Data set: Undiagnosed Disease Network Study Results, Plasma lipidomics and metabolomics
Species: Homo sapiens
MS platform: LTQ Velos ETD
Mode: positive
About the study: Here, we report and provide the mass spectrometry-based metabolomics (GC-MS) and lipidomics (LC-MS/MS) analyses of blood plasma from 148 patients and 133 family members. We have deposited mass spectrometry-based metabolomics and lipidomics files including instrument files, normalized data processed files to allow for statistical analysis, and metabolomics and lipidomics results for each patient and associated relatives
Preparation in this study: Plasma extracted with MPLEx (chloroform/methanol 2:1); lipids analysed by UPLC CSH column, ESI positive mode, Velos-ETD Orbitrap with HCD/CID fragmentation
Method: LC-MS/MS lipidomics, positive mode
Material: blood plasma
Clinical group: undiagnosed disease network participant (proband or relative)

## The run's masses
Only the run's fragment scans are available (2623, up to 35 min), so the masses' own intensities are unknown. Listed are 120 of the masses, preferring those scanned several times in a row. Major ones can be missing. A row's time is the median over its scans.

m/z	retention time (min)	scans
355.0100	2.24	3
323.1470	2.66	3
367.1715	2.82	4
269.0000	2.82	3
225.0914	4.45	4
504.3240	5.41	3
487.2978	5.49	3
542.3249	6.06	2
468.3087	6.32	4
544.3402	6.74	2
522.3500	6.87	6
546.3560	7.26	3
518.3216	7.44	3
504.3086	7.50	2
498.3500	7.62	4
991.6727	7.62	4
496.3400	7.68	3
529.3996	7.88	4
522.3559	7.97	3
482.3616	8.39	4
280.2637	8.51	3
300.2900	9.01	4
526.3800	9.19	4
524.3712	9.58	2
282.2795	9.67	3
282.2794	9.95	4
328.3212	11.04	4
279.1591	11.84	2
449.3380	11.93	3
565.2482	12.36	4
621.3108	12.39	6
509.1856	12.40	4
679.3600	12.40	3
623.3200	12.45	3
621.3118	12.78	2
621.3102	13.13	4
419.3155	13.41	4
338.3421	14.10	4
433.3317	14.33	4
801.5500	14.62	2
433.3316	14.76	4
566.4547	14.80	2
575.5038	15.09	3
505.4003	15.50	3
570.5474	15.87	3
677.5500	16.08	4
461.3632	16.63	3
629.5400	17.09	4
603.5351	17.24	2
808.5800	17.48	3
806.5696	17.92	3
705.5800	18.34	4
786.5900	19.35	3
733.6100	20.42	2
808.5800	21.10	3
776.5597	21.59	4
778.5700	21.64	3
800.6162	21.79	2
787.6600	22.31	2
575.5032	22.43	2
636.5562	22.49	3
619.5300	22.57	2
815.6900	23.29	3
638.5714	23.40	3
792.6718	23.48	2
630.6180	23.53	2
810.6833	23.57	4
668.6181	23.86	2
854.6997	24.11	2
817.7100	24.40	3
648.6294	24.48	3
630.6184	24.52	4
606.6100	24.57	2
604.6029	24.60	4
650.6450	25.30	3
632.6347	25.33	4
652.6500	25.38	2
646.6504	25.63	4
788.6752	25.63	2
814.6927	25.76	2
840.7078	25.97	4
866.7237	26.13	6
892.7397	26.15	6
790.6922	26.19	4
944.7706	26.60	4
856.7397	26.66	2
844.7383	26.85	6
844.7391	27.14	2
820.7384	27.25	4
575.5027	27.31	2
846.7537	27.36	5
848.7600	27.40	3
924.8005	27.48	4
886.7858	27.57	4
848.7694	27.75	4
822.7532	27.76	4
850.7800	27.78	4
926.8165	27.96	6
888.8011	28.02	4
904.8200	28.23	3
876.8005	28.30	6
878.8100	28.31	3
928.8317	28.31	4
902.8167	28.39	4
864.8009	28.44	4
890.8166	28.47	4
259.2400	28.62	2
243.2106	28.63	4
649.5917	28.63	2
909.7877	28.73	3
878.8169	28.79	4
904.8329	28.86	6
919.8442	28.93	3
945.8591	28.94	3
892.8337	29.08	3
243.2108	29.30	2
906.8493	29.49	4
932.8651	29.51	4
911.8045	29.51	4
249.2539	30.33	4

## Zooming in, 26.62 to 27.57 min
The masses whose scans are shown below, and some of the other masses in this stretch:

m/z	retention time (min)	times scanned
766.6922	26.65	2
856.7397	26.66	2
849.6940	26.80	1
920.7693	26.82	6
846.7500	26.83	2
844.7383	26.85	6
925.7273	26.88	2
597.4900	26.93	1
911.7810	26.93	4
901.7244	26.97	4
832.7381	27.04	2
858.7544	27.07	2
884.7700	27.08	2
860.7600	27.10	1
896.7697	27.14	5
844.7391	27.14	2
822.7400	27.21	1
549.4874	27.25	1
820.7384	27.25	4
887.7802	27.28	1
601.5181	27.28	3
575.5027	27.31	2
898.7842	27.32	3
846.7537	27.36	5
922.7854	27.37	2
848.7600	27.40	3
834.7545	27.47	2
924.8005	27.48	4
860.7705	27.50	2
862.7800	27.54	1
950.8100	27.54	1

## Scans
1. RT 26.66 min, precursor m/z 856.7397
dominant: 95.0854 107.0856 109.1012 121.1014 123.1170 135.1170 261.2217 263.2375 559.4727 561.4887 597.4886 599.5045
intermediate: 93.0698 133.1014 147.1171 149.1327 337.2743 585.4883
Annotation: Lipid: TG 51:5 (C54H94O6, [M+NH4]+).
Fragment ions:
  m/z 599.5045 C39H67O4+
  m/z 597.4886 C39H65O4+
  m/z 585.4883 C38H65O4+
  m/z 561.4887 C36H65O4+
  m/z 559.4727 C36H63O4+
  m/z 337.2743 C21H37O3+
  m/z 263.2375 C18H31O+
  m/z 261.2217 C18H29O+
  m/z 149.1327 C11H17+
  m/z 147.1171 C11H15+
  m/z 135.1170 C10H15+
  m/z 133.1014 C10H13+
  m/z 123.1170 C9H15+
  m/z 121.1014 C9H13+
  m/z 109.1012 C8H13+
  m/z 107.0856 C8H11+
  m/z 95.0854 C7H11+
  m/z 93.0698 C7H9+

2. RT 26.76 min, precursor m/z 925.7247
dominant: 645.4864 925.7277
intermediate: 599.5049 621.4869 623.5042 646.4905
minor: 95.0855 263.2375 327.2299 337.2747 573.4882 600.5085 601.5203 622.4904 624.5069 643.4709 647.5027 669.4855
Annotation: Ion C59H98NaO6+, likely [M+Na]+ of C59H98O6; structure open. Likely class: Glycerolipids.
Fragment ions:
  m/z 925.7277 C59H98NaO6+ precursor
  m/z 669.4855 C43H66NaO4+
  m/z 599.5049 C39H67O4+
  m/z 337.2747 C21H37O3+
  m/z 327.2299 C20H32NaO2+
  m/z 263.2375 C18H31O+
  m/z 95.0855 C7H11+

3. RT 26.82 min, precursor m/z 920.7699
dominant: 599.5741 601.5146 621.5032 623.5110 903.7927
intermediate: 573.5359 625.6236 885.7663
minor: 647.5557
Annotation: Comes out with scan 2, and the two masses fit one molecule, C59H98O6, as [M+Na]+ there and [M+NH4]+ here. That would make the ion C59H102NO6+.

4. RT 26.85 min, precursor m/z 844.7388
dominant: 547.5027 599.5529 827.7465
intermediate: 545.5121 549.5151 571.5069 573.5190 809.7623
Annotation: Ion formula C53H98NO6+; adduct and structure open. Some main peaks are unassigned, so the spectrum may be mixed.

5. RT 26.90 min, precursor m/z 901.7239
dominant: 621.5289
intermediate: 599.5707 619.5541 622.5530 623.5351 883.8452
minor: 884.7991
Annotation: Ion formula C57H98NaO6+; adduct and structure open. A better scan would help confirm this.

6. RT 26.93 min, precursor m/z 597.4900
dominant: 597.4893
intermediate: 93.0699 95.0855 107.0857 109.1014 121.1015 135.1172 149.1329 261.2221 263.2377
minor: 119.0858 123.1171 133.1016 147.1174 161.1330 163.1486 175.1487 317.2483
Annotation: Ion formula C39H65O4+; adduct and structure open.
Fragment ions:
  m/z 597.4893 C39H65O4+ precursor
  m/z 317.2483 C21H33O2+
  m/z 263.2377 C18H31O+
  m/z 261.2221 C18H29O+
  m/z 175.1487 C13H19+
  m/z 163.1486 C12H19+
  m/z 161.1330 C12H17+
  m/z 149.1329 C11H17+
  m/z 147.1174 C11H15+
  m/z 135.1172 C10H15+
  m/z 133.1016 C10H13+
  m/z 123.1171 C9H15+
  m/z 121.1015 C9H13+
  m/z 119.0858 C9H11+
  m/z 109.1014 C8H13+
  m/z 107.0857 C8H11+
  m/z 95.0855 C7H11+
  m/z 93.0699 C7H9+

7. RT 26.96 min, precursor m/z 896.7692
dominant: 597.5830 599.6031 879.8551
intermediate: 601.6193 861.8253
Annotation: Tentative composition C57H102NO6+. Some main peaks are unassigned, so the spectrum may be mixed.

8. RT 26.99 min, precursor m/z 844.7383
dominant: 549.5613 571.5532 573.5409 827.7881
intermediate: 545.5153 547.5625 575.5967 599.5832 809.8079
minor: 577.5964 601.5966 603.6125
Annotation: Tentative composition C53H98NO6+.

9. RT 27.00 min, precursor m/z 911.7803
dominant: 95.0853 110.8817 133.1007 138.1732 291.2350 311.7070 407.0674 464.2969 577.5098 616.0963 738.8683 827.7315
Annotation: Tentative composition C57H103N2O6+. Another ion of the same compound would help confirm this.

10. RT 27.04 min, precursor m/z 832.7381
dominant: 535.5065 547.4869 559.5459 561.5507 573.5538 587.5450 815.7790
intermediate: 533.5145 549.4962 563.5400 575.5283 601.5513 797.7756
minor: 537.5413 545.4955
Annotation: Tentative composition C52H98NO6+.

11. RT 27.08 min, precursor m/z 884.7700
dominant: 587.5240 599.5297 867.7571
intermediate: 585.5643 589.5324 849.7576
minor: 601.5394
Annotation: Tentative composition C56H102NO6+. Some main peaks are unassigned, so the spectrum may be mixed.

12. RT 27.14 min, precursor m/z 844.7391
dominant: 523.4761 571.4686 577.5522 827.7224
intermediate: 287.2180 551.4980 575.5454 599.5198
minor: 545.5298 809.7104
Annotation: Ion formula C53H98NO6+; adduct and structure open.

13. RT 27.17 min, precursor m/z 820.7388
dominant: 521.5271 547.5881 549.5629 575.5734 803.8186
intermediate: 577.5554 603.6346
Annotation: Ion formula C51H98NO6+; adduct and structure open. A better scan would help confirm this.

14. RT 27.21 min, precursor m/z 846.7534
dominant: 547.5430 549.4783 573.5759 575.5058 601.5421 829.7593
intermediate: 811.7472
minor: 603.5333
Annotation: Ion formula C53H100NO6+; adduct and structure open. Likely class: Glycerolipids.
Fragment ions:
  m/z 603.5333 C39H71O4+
  m/z 601.5421 C36H73O6+
  m/z 575.5058 C37H67O4+
  m/z 549.4783 C34H63NO4+•
  m/z 547.5430 C37H71O2+

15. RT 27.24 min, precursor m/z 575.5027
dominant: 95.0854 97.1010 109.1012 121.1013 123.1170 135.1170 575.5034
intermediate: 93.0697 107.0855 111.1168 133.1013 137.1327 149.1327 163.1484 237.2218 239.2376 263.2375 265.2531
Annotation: Ion formula C37H67O4+; adduct and structure open. Likely class: Glycerolipids.
Fragment ions:
  m/z 575.5034 C37H67O4+ precursor
  m/z 265.2531 C18H33O+
  m/z 263.2375 C18H31O+
  m/z 239.2376 C16H31O+
  m/z 237.2218 C16H29O+
  m/z 163.1484 C12H19+
  m/z 149.1327 C11H17+
  m/z 137.1327 C10H17+
  m/z 135.1170 C10H15+
  m/z 133.1013 C10H13+
  m/z 123.1170 C9H15+
  m/z 121.1013 C9H13+
  m/z 111.1168 C8H15+
  m/z 109.1012 C8H13+
  m/z 107.0855 C8H11+
  m/z 97.1010 C7H13+
  m/z 95.0854 C7H11+
  m/z 93.0697 C7H9+

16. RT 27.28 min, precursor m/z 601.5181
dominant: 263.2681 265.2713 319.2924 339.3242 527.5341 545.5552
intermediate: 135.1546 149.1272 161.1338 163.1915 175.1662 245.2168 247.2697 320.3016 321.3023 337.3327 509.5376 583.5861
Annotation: Tentative composition C39H69O4+. A better scan would help confirm this.

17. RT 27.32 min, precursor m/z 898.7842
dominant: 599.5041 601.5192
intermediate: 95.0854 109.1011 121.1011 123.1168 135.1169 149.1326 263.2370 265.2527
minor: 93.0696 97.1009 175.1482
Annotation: Level 3: TG 54:5 | C57H100O6 | [M+NH4]+.
Fragment ions:
  m/z 601.5192 C39H69O4+
  m/z 599.5041 C39H67O4+
  m/z 265.2527 C18H33O+
  m/z 263.2370 C18H31O+
  m/z 175.1482 C13H19+
  m/z 149.1326 C11H17+
  m/z 135.1169 C10H15+
  m/z 123.1168 C9H15+
  m/z 121.1011 C9H13+
  m/z 109.1011 C8H13+
  m/z 97.1009 C7H13+
  m/z 95.0854 C7H11+
  m/z 93.0696 C7H9+

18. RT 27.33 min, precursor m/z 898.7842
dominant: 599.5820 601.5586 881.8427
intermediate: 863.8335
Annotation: Tentative composition C57H104NO6+. Some main peaks are unassigned, so the spectrum may be mixed.

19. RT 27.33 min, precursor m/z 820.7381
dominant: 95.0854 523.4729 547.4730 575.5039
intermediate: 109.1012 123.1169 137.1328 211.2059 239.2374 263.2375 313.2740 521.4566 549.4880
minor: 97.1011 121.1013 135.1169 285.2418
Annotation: [M+NH4]+ of TG 48:2, C51H94O6 (rule-based lipid annotation).
Fragment ions:
  m/z 575.5039 C37H67O4+
  m/z 549.4880 C35H65O4+
  m/z 547.4730 C35H63O4+
  m/z 523.4729 C33H63O4+
  m/z 521.4566 C33H61O4+
  m/z 313.2740 C19H37O3+
  m/z 285.2418 C17H33O3+
  m/z 263.2375 C18H31O+
  m/z 239.2374 C16H31O+
  m/z 211.2059 C14H27O+
  m/z 137.1328 C10H17+
  m/z 135.1169 C10H15+
  m/z 123.1169 C9H15+
  m/z 121.1013 C9H13+
  m/z 109.1012 C8H13+
  m/z 97.1011 C7H13+
  m/z 95.0854 C7H11+

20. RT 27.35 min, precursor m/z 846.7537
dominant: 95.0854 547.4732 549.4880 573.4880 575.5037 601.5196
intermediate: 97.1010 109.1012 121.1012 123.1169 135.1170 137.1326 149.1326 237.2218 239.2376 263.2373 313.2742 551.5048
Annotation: triacylglycerol; TG 50:3; C53H96O6; [M+NH4]+.
Fragment ions:
  m/z 601.5196 C39H69O4+
  m/z 575.5037 C37H67O4+
  m/z 573.4880 C37H65O4+
  m/z 551.5048 C35H67O4+
  m/z 549.4880 C35H65O4+
  m/z 547.4732 C35H63O4+
  m/z 313.2742 C19H37O3+
  m/z 263.2373 C18H31O+
  m/z 239.2376 C16H31O+
  m/z 237.2218 C16H29O+
  m/z 149.1326 C11H17+
  m/z 137.1326 C10H17+
  m/z 135.1170 C10H15+
  m/z 123.1169 C9H15+
  m/z 121.1012 C9H13+
  m/z 109.1012 C8H13+
  m/z 97.1010 C7H13+
  m/z 95.0854 C7H11+

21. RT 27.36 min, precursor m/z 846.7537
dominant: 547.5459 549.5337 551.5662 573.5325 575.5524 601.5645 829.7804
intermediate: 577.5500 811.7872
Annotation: Tentative composition C53H100NO6+.

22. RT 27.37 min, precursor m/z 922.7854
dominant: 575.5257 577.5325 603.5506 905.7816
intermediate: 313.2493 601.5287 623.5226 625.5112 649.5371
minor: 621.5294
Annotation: Ion formula C59H104NO6+; adduct and structure open.
Fragment ions:
  m/z 905.7816 C59H103NO5+•
  m/z 623.5226 C38H71O6+
  m/z 603.5506 C43H71O+
  m/z 577.5325 C41H69O+
  m/z 575.5257 C34H71O6+

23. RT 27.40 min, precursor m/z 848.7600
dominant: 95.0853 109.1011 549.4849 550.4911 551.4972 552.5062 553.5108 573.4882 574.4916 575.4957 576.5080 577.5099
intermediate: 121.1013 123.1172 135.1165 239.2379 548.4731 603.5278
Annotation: Ion formula C53H100NO6+; adduct and structure open. The selected precursor is its M+2 isotope peak.

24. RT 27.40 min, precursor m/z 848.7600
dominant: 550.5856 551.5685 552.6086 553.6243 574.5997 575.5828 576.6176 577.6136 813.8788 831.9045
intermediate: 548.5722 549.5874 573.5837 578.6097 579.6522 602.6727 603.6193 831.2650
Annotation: Tentative composition C53H100NO6+. The selected precursor is its M+2 isotope peak.

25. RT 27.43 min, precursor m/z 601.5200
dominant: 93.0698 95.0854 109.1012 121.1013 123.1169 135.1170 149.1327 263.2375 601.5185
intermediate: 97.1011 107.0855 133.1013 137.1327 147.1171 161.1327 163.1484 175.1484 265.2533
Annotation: Ion C39H69O4+, likely [M+H-H2O]+ of C39H70O5; structure open.
Fragment ions:
  m/z 601.5185 C39H69O4+ precursor
  m/z 265.2533 C18H33O+
  m/z 263.2375 C18H31O+
  m/z 175.1484 C13H19+
  m/z 163.1484 C12H19+
  m/z 161.1327 C12H17+
  m/z 149.1327 C11H17+
  m/z 147.1171 C11H15+
  m/z 137.1327 C10H17+
  m/z 135.1170 C10H15+
  m/z 133.1013 C10H13+
  m/z 123.1169 C9H15+
  m/z 121.1013 C9H13+
  m/z 109.1012 C8H13+
  m/z 107.0855 C8H11+
  m/z 97.1011 C7H13+
  m/z 95.0854 C7H11+
  m/z 93.0698 C7H9+

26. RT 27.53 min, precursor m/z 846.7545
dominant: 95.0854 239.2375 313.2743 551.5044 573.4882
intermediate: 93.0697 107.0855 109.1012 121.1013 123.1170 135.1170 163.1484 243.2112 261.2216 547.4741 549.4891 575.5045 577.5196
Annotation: [M+NH4]+ of TG 50:3, C53H96O6 (rule-based lipid annotation).
Fragment ions:
  m/z 577.5196 C37H69O4+
  m/z 575.5045 C37H67O4+
  m/z 573.4882 C37H65O4+
  m/z 551.5044 C35H67O4+
  m/z 549.4891 C35H65O4+
  m/z 547.4741 C35H63O4+
  m/z 313.2743 C19H37O3+
  m/z 261.2216 C18H29O+
  m/z 243.2112 C18H27+
  m/z 239.2375 C16H31O+
  m/z 163.1484 C12H19+
  m/z 135.1170 C10H15+
  m/z 123.1170 C9H15+
  m/z 121.1013 C9H13+
  m/z 109.1012 C8H13+
  m/z 107.0855 C8H11+
  m/z 95.0854 C7H11+
  m/z 93.0697 C7H9+

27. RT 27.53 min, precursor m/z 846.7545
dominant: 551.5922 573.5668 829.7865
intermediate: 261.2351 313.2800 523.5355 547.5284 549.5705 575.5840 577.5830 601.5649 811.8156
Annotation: Ion formula C53H100NO6+; adduct and structure open. A better scan would help confirm this.

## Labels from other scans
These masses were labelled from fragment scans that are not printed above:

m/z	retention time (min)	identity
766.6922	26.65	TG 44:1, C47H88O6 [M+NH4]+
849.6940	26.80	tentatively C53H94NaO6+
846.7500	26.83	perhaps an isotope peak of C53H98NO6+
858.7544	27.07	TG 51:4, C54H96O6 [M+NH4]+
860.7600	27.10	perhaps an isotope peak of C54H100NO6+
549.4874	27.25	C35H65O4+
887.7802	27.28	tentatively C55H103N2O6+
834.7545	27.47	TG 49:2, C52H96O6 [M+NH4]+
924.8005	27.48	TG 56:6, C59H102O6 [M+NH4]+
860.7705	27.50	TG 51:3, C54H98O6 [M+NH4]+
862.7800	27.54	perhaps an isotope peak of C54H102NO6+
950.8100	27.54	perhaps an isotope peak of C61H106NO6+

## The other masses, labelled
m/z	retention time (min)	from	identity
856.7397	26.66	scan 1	TG 51:5, C54H94O6 [M+NH4]+
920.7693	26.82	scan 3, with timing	probably [M+NH4]+ of the molecule that gives 925.7273 (C59H98O6)
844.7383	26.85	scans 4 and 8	probably C53H98NO6+ (the spectrum may be mixed)
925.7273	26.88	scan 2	probably C59H98O6 [M+Na]+
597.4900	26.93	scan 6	C39H65O4+
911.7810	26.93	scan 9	tentatively C57H103N2O6+
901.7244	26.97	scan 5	probably C57H98NaO6+
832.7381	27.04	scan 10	tentatively C52H98NO6+
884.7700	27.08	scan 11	tentatively C56H102NO6+ (the spectrum may be mixed)
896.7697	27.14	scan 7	tentatively C57H102NO6+ (the spectrum may be mixed)
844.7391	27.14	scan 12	probably C53H98NO6+
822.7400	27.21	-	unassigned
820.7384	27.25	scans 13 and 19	TG 48:2, C51H94O6 [M+NH4]+
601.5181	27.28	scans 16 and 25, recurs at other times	probably C39H70O5 [M+H-H2O]+ (perhaps background, or a peak's tail)
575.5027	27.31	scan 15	C37H67O4+
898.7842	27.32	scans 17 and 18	TG 54:5, C57H100O6 [M+NH4]+
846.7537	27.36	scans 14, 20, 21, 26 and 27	TG 50:3, C53H96O6 [M+NH4]+
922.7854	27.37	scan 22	C59H104NO6+
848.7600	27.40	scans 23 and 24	perhaps an isotope peak of C53H100NO6+

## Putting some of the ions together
- At 26.88 min, 2 masses probably come from one molecule, C59H98O6: 925.7273 [M+Na]+ and 920.7693 [M+NH4]+.